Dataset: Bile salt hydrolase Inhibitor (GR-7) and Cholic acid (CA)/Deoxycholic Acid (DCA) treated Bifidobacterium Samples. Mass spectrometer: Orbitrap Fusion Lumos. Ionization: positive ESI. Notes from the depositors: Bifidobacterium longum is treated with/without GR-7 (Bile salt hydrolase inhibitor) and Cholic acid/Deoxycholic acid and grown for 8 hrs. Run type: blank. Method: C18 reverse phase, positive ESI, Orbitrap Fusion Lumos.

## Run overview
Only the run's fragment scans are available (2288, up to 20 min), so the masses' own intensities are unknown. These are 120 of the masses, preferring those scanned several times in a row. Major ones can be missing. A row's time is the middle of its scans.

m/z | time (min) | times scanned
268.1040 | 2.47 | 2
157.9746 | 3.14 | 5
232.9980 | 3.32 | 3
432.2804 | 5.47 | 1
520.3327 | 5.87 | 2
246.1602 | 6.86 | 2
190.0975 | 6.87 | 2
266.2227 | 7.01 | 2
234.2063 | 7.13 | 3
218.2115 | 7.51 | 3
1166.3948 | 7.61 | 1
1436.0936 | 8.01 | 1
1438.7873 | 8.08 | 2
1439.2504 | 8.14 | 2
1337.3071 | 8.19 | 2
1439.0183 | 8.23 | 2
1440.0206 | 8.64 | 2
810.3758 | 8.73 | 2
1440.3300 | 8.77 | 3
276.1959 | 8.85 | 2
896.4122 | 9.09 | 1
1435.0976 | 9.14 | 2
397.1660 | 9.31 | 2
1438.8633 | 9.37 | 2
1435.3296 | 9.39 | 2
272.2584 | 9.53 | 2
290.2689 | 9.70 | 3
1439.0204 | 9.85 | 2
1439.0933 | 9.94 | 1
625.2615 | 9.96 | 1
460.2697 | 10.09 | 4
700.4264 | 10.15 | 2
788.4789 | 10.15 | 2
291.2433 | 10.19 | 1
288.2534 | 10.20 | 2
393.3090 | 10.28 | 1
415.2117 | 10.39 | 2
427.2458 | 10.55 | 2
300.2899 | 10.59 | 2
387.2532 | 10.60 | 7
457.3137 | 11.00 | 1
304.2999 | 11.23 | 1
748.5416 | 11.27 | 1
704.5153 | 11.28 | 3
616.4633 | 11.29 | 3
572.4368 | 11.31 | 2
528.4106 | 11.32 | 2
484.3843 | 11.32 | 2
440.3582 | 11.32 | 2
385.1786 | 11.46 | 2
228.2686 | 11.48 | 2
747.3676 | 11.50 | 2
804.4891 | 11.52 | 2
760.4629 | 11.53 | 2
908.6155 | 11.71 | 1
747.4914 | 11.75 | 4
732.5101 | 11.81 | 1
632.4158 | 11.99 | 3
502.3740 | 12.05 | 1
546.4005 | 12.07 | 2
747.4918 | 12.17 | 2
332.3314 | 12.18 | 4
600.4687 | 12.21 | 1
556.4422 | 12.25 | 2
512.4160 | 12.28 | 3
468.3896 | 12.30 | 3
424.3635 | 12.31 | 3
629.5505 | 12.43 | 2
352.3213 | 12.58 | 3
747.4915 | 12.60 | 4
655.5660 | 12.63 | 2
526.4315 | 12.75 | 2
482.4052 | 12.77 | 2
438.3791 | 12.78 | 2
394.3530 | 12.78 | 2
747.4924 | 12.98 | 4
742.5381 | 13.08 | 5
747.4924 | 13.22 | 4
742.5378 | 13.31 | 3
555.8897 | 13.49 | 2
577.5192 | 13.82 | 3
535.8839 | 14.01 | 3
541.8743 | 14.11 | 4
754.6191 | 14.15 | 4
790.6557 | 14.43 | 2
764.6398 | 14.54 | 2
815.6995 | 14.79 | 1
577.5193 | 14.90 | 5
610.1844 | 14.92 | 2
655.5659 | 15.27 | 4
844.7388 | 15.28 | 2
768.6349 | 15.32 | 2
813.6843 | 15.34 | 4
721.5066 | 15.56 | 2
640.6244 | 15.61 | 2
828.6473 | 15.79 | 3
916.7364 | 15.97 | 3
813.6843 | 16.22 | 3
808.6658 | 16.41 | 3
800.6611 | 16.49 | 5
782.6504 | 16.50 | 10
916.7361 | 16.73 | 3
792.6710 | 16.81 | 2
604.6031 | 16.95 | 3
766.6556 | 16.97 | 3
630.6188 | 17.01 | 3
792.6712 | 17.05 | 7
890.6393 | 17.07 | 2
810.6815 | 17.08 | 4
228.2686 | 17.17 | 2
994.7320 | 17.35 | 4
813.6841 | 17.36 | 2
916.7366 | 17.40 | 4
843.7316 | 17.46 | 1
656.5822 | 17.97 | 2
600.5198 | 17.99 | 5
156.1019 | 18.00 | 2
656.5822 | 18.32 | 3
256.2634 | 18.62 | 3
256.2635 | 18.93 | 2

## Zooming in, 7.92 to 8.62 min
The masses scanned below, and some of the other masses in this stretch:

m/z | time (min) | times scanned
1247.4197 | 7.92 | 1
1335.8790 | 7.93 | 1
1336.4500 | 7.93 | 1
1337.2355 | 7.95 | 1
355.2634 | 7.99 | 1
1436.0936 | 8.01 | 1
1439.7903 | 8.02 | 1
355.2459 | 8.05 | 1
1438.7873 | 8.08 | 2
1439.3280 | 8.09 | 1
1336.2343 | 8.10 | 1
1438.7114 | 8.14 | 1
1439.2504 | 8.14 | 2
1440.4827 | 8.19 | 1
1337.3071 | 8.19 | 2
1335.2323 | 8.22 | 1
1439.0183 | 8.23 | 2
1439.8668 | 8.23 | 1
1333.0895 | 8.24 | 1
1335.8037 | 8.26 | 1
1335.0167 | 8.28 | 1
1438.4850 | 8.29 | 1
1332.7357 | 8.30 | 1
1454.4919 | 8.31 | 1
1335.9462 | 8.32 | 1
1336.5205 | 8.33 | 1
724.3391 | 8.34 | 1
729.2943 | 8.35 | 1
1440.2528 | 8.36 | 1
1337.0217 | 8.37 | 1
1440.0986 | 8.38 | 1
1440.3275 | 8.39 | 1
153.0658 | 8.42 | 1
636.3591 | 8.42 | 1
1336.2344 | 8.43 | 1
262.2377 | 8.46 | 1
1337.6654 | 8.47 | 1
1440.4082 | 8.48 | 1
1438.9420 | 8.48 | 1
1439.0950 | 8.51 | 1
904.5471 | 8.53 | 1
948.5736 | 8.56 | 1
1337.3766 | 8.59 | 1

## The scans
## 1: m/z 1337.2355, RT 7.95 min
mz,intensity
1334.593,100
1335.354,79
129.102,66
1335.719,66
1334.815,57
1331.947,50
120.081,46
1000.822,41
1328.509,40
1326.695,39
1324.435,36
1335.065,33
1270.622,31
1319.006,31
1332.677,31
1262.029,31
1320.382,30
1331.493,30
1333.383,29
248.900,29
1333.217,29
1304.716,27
By mass alone: 129.102 C6H13N2O+, 120.081 C8H10N+. Possible markers: 120.081 (phenylalanine immonium).

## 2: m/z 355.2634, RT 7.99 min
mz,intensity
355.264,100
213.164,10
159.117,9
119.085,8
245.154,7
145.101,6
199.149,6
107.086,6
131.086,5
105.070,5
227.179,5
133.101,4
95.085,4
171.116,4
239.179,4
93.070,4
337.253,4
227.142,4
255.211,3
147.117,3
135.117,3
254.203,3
The ion is C24H35O2+. Confidence 1.00. Likely class: Steroids and steroid derivatives.
Assigned peaks:
93.070 C7H9+
95.085 C7H11+
105.070 C8H9+
107.086 C8H11+
119.085 C9H11+
131.086 C10H11+
133.101 C10H13+
135.117 C10H15+
145.101 C11H13+
147.117 C11H15+
159.117 C12H15+
171.116 C13H15+
199.149 C15H19+
213.164 C16H21+
227.142 C16H19O+
227.179 C17H23+
239.179 C18H23+
245.154 C16H21O2+
254.203 C19H26+•
355.264 precursor

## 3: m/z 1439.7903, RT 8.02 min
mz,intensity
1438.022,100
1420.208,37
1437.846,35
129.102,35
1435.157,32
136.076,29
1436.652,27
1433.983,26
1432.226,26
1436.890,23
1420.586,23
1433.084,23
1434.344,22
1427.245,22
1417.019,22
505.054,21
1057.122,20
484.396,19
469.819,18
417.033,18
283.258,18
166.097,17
By mass alone: 166.097 C8H12N3O+, 136.076 C8H10NO+, 129.102 C6H13N2O+. Possible markers: 136.076 (tyrosine immonium).

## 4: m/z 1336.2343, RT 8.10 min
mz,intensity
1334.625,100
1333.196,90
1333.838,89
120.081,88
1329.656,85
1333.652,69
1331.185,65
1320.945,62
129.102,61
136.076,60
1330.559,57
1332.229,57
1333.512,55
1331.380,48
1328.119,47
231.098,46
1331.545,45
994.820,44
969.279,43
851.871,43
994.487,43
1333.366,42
By mass alone: 136.076 C8H10NO+, 129.102 C6H13N2O+, 120.081 C8H10N+. Possible markers: 136.076 (tyrosine immonium), 120.081 (phenylalanine immonium).

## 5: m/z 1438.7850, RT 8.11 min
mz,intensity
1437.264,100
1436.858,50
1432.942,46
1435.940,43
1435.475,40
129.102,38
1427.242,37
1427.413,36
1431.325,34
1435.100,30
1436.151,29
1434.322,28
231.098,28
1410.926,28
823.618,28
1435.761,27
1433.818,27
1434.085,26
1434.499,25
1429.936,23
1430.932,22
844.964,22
By mass alone: 129.102 C6H13N2O+.

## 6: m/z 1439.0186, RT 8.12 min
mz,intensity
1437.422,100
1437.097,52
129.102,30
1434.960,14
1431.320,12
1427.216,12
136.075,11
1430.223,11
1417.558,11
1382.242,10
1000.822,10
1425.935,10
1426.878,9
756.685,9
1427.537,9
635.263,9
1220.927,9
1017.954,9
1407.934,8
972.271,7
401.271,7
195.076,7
By mass alone: 136.075 C8H10NO+, 129.102 C6H13N2O+.

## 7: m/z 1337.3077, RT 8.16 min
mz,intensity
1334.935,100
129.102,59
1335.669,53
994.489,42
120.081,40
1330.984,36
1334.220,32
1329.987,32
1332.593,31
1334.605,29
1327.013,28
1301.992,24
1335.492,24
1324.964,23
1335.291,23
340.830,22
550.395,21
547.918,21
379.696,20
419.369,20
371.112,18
By mass alone: 129.102 C6H13N2O+, 120.081 C8H10N+. Possible markers: 120.081 (phenylalanine immonium).

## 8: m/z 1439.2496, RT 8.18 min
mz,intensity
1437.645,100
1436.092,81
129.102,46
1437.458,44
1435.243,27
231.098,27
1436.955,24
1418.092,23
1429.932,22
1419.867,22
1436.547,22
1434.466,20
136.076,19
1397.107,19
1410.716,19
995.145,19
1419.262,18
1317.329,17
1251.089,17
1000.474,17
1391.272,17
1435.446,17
By mass alone: 136.076 C8H10NO+, 129.102 C6H13N2O+. Possible markers: 136.076 (tyrosine immonium).

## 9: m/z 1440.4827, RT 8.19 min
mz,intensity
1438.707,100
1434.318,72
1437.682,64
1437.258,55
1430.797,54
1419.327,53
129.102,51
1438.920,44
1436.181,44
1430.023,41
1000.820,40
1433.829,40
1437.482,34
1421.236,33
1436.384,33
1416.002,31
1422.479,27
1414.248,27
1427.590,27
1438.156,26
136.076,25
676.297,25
By mass alone: 136.076 C8H10NO+, 129.102 C6H13N2O+. Possible markers: 136.076 (tyrosine immonium).

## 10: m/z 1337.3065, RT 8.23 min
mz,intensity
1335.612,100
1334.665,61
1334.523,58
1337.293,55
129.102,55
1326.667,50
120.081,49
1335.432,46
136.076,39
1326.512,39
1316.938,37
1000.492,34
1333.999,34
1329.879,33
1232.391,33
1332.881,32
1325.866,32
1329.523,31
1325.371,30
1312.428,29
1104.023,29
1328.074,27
By mass alone: 136.076 C8H10NO+, 129.102 C6H13N2O+, 120.081 C8H10N+. Possible markers: 136.076 (tyrosine immonium), 120.081 (phenylalanine immonium).

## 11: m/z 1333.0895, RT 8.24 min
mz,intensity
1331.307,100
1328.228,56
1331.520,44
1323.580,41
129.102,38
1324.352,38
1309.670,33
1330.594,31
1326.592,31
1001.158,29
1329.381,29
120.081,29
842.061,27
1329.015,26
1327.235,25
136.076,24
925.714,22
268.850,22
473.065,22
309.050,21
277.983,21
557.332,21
By mass alone: 136.076 C8H10NO+, 129.102 C6H13N2O+, 120.081 C8H10N+. Possible markers: 136.076 (tyrosine immonium), 120.081 (phenylalanine immonium).

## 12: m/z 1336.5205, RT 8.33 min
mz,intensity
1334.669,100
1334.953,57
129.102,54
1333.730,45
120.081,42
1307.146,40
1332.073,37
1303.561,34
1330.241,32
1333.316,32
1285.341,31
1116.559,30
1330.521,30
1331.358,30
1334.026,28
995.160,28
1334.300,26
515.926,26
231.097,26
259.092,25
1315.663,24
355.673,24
By mass alone: 129.102 C6H13N2O+, 120.081 C8H10N+. Possible markers: 120.081 (phenylalanine immonium).

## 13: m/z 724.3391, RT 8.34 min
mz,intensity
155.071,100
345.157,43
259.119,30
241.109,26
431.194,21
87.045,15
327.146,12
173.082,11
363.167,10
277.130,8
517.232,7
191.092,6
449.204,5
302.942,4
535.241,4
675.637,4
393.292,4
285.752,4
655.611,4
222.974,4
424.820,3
The ion is C32H54NO17+. This ion alone may not settle the call.

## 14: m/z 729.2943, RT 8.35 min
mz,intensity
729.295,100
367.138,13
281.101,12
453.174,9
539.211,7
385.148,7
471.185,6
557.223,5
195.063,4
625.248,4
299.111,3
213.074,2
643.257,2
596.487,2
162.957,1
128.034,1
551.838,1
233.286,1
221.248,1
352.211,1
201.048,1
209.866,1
Likely formula C32H50O17 ([M+Na]+, ion C32H50NaO17+). Confidence 0.97.
Chance of each structure for C32H50O17 [M+Na]+:
CC(O)CC(=O)OC(C)CC(=O)OC(C)CC(=O)OC(C)CC(=O)OC(C)CC(=O)OC(C)CC(=O)OC(C)CC(=O)OC(C)CC(=O)O (in silico) (23%)
not listed (77%)
Assigned peaks:
195.063 C8H12NaO4+
213.074 C8H14NaO5+
281.101 C14H17O6+
299.111 C12H20NaO7+
367.138 C18H23O8+
385.148 C18H25O9+
453.174 C22H29O10+
471.185 C22H31O11+
539.211 C26H35O12+
557.223 C26H37O13+
625.248 C30H41O14+
729.295 precursor

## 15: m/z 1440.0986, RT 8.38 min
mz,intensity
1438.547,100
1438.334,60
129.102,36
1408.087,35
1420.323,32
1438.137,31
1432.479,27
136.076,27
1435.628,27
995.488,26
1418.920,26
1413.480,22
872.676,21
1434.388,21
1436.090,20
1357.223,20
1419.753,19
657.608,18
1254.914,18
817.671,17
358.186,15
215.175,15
By mass alone: 136.076 C8H10NO+, 129.102 C6H13N2O+. Possible markers: 136.076 (tyrosine immonium).

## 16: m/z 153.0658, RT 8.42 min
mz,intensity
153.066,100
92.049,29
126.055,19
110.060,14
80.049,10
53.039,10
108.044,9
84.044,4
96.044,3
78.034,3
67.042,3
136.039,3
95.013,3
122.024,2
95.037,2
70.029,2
N1-Methyl-2-pyridone-5-carboxamide, Cn1cc(C(N)=O)ccc1=O or a close isomer (C7H8N2O2, [M+H]+). Confidence 0.97. Likely class: Pyridines and derivatives.
Chance of each structure for C7H8N2O2 [M+H]+:
N1-Methyl-2-pyridone-5-carboxamide, Cn1cc(C(N)=O)ccc1=O (48%)
not listed (52%)
Assigned peaks:
53.039 C4H5+
70.029 C3H4NO+ (loss of C4H5NO)
78.034 C5H4N+ (loss of C2H5NO2)
80.049 C5H6N+ (loss of C2H3NO2)
84.044 C4H6NO+ (loss of C3H3NO)
92.049 C6H6N+ (loss of CH3NO2)
95.013 C5H3O2+ (loss of C2H6N2)
96.044 C5H6NO+ (loss of C2H3NO)
108.044 C6H6NO+ (loss of CH3NO)
110.060 C6H8NO+ (loss of HNCO)
122.024 C6H4NO2+ (loss of CH5N)
126.055 C6H8NO2+ (loss of HCN)
136.039 C7H6NO2+ (loss of NH3)
153.066 precursor

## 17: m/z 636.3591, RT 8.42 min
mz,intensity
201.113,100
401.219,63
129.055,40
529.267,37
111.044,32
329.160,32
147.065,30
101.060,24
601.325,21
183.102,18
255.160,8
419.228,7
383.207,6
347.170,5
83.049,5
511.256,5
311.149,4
Likely formula C30H50O13 ([M+NH4]+, ion C30H54NO13+). Confidence 0.94.
Chance of each structure for C30H50O13 [M+NH4]+:
O=C(O)CCCCC(=O)OCCCCOC(=O)CCCCC(=O)OCCCCOC(=O)CCCCC(=O)OCCCCO (in silico) (19%)
not listed (81%)
Assigned peaks:
83.049 C5H7O+
101.060 C5H9O2+
111.044 C6H7O2+
129.055 C6H9O3+
147.065 C6H11O4+
183.102 C10H15O3+
201.113 C10H17O4+
347.170 C16H27O8+
383.207 C20H31O7+
419.228 C20H35O9+

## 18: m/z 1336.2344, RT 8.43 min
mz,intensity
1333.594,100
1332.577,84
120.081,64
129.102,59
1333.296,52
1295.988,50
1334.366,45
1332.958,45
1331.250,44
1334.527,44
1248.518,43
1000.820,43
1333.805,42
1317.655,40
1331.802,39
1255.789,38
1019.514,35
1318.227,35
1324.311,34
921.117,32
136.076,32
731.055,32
By mass alone: 136.076 C8H10NO+, 129.102 C6H13N2O+, 120.081 C8H10N+. Possible markers: 136.076 (tyrosine immonium), 120.081 (phenylalanine immonium).

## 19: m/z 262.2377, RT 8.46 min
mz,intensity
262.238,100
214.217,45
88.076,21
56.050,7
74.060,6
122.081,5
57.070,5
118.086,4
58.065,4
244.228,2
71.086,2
The ion is C14H32NO3+. Confidence 0.98.
Assigned peaks:
56.050 C3H6N+
57.070 C4H9+
58.065 C3H8N+
74.060 C3H8NO+
88.076 C4H10NO+
118.086 C5H12NO2+
122.081 C4H12NO3+
214.217 C13H28NO+ (loss of CH4O2)
244.228 C14H30NO2+ (loss of H2O)
262.238 precursor

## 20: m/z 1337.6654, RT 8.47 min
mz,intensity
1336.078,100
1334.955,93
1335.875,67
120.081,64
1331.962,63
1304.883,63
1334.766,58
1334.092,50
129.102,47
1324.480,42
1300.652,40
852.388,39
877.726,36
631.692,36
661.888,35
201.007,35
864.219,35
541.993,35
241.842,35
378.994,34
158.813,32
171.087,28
By mass alone: 129.102 C6H13N2O+, 120.081 C8H10N+. Possible markers: 120.081 (phenylalanine immonium).

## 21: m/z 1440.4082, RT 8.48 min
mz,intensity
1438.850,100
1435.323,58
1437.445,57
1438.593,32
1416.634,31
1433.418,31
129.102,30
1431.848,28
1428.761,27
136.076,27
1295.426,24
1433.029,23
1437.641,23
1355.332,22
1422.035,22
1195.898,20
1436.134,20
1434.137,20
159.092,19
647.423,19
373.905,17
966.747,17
By mass alone: 136.076 C8H10NO+, 129.102 C6H13N2O+. Possible markers: 136.076 (tyrosine immonium).

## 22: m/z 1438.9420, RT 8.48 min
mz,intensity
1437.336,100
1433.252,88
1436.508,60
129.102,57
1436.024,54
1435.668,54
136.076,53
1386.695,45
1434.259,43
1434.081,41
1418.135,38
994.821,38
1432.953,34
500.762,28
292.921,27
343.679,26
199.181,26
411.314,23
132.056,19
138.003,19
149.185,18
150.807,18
By mass alone: 136.076 C8H10NO+, 129.102 C6H13N2O+. Possible markers: 136.076 (tyrosine immonium).

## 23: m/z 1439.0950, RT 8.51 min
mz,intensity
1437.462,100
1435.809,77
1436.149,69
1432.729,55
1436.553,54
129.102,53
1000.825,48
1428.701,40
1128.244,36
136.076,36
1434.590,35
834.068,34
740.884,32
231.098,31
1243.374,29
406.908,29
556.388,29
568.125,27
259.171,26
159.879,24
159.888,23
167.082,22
By mass alone: 167.082 C8H11N2O2+, 136.076 C8H10NO+, 129.102 C6H13N2O+. Possible markers: 136.076 (tyrosine immonium).

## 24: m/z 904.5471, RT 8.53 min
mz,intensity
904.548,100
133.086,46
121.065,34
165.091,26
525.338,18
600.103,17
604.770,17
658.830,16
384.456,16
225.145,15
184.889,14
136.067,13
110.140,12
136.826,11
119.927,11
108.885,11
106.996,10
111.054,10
By mass alone: 165.091 C10H13O2+, 133.086 C6H13O3+, 121.065 C8H9O+. Possible markers: 133.086 (polyethylene glycol unit).

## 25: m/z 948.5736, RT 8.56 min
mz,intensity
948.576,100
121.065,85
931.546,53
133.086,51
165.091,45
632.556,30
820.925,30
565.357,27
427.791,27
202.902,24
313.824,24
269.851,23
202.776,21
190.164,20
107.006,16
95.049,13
Losses from the precursor: NH3 to 931.546. By mass alone: 165.091 C10H13O2+, 133.086 C6H13O3+, 121.065 C8H9O+, 95.049 C6H7O+. Possible markers: 133.086 (polyethylene glycol unit).

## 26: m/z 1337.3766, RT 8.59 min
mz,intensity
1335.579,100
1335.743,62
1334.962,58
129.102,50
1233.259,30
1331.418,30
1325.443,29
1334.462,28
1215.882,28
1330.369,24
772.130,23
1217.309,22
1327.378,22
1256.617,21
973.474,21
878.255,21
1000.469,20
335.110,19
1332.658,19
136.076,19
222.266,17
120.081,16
By mass alone: 136.076 C8H10NO+, 129.102 C6H13N2O+, 120.081 C8H10N+. Possible markers: 136.076 (tyrosine immonium), 120.081 (phenylalanine immonium).

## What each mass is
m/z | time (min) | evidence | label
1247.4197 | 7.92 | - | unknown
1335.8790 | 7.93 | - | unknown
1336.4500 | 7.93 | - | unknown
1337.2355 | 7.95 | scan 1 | unknown
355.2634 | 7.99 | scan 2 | C24H35O2+
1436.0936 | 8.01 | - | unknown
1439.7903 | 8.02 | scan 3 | unknown
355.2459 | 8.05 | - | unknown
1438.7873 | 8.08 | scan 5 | unknown
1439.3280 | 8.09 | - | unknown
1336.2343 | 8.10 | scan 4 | unknown
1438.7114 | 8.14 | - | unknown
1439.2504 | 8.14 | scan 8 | unknown
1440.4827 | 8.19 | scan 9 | unknown
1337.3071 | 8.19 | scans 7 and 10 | unknown
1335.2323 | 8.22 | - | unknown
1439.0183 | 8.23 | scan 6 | unknown
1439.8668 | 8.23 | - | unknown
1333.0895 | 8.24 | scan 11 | unknown
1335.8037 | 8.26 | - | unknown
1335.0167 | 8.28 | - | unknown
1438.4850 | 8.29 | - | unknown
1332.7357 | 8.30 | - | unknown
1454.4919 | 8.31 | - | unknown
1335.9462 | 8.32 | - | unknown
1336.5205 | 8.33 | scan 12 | unknown
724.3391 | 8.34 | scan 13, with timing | probably [M+NH4]+ of the molecule that gives 729.2943 (C32H50O17)
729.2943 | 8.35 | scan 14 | probably C32H50O17 [M+Na]+
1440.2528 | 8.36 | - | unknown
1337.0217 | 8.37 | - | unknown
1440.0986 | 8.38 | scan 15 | unknown
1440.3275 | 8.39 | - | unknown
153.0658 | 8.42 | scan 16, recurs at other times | N1-Methyl-2-pyridone-5-carboxamide or an isomer, C7H8N2O2 [M+H]+ (perhaps background, or a peak's tail)
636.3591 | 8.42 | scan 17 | probably C30H50O13 [M+NH4]+
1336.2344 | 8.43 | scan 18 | unknown
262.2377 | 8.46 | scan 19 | C14H32NO3+
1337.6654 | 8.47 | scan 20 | unknown
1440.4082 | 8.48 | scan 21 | unknown
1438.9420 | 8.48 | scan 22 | unknown
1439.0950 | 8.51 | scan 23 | unknown
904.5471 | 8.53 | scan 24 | unknown
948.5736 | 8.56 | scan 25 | unknown
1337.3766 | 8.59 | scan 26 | unknown

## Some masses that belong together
- At 8.35 min, 2 masses probably come from one molecule, C32H50O17: 729.2943 [M+Na]+ and 724.3391 [M+NH4]+.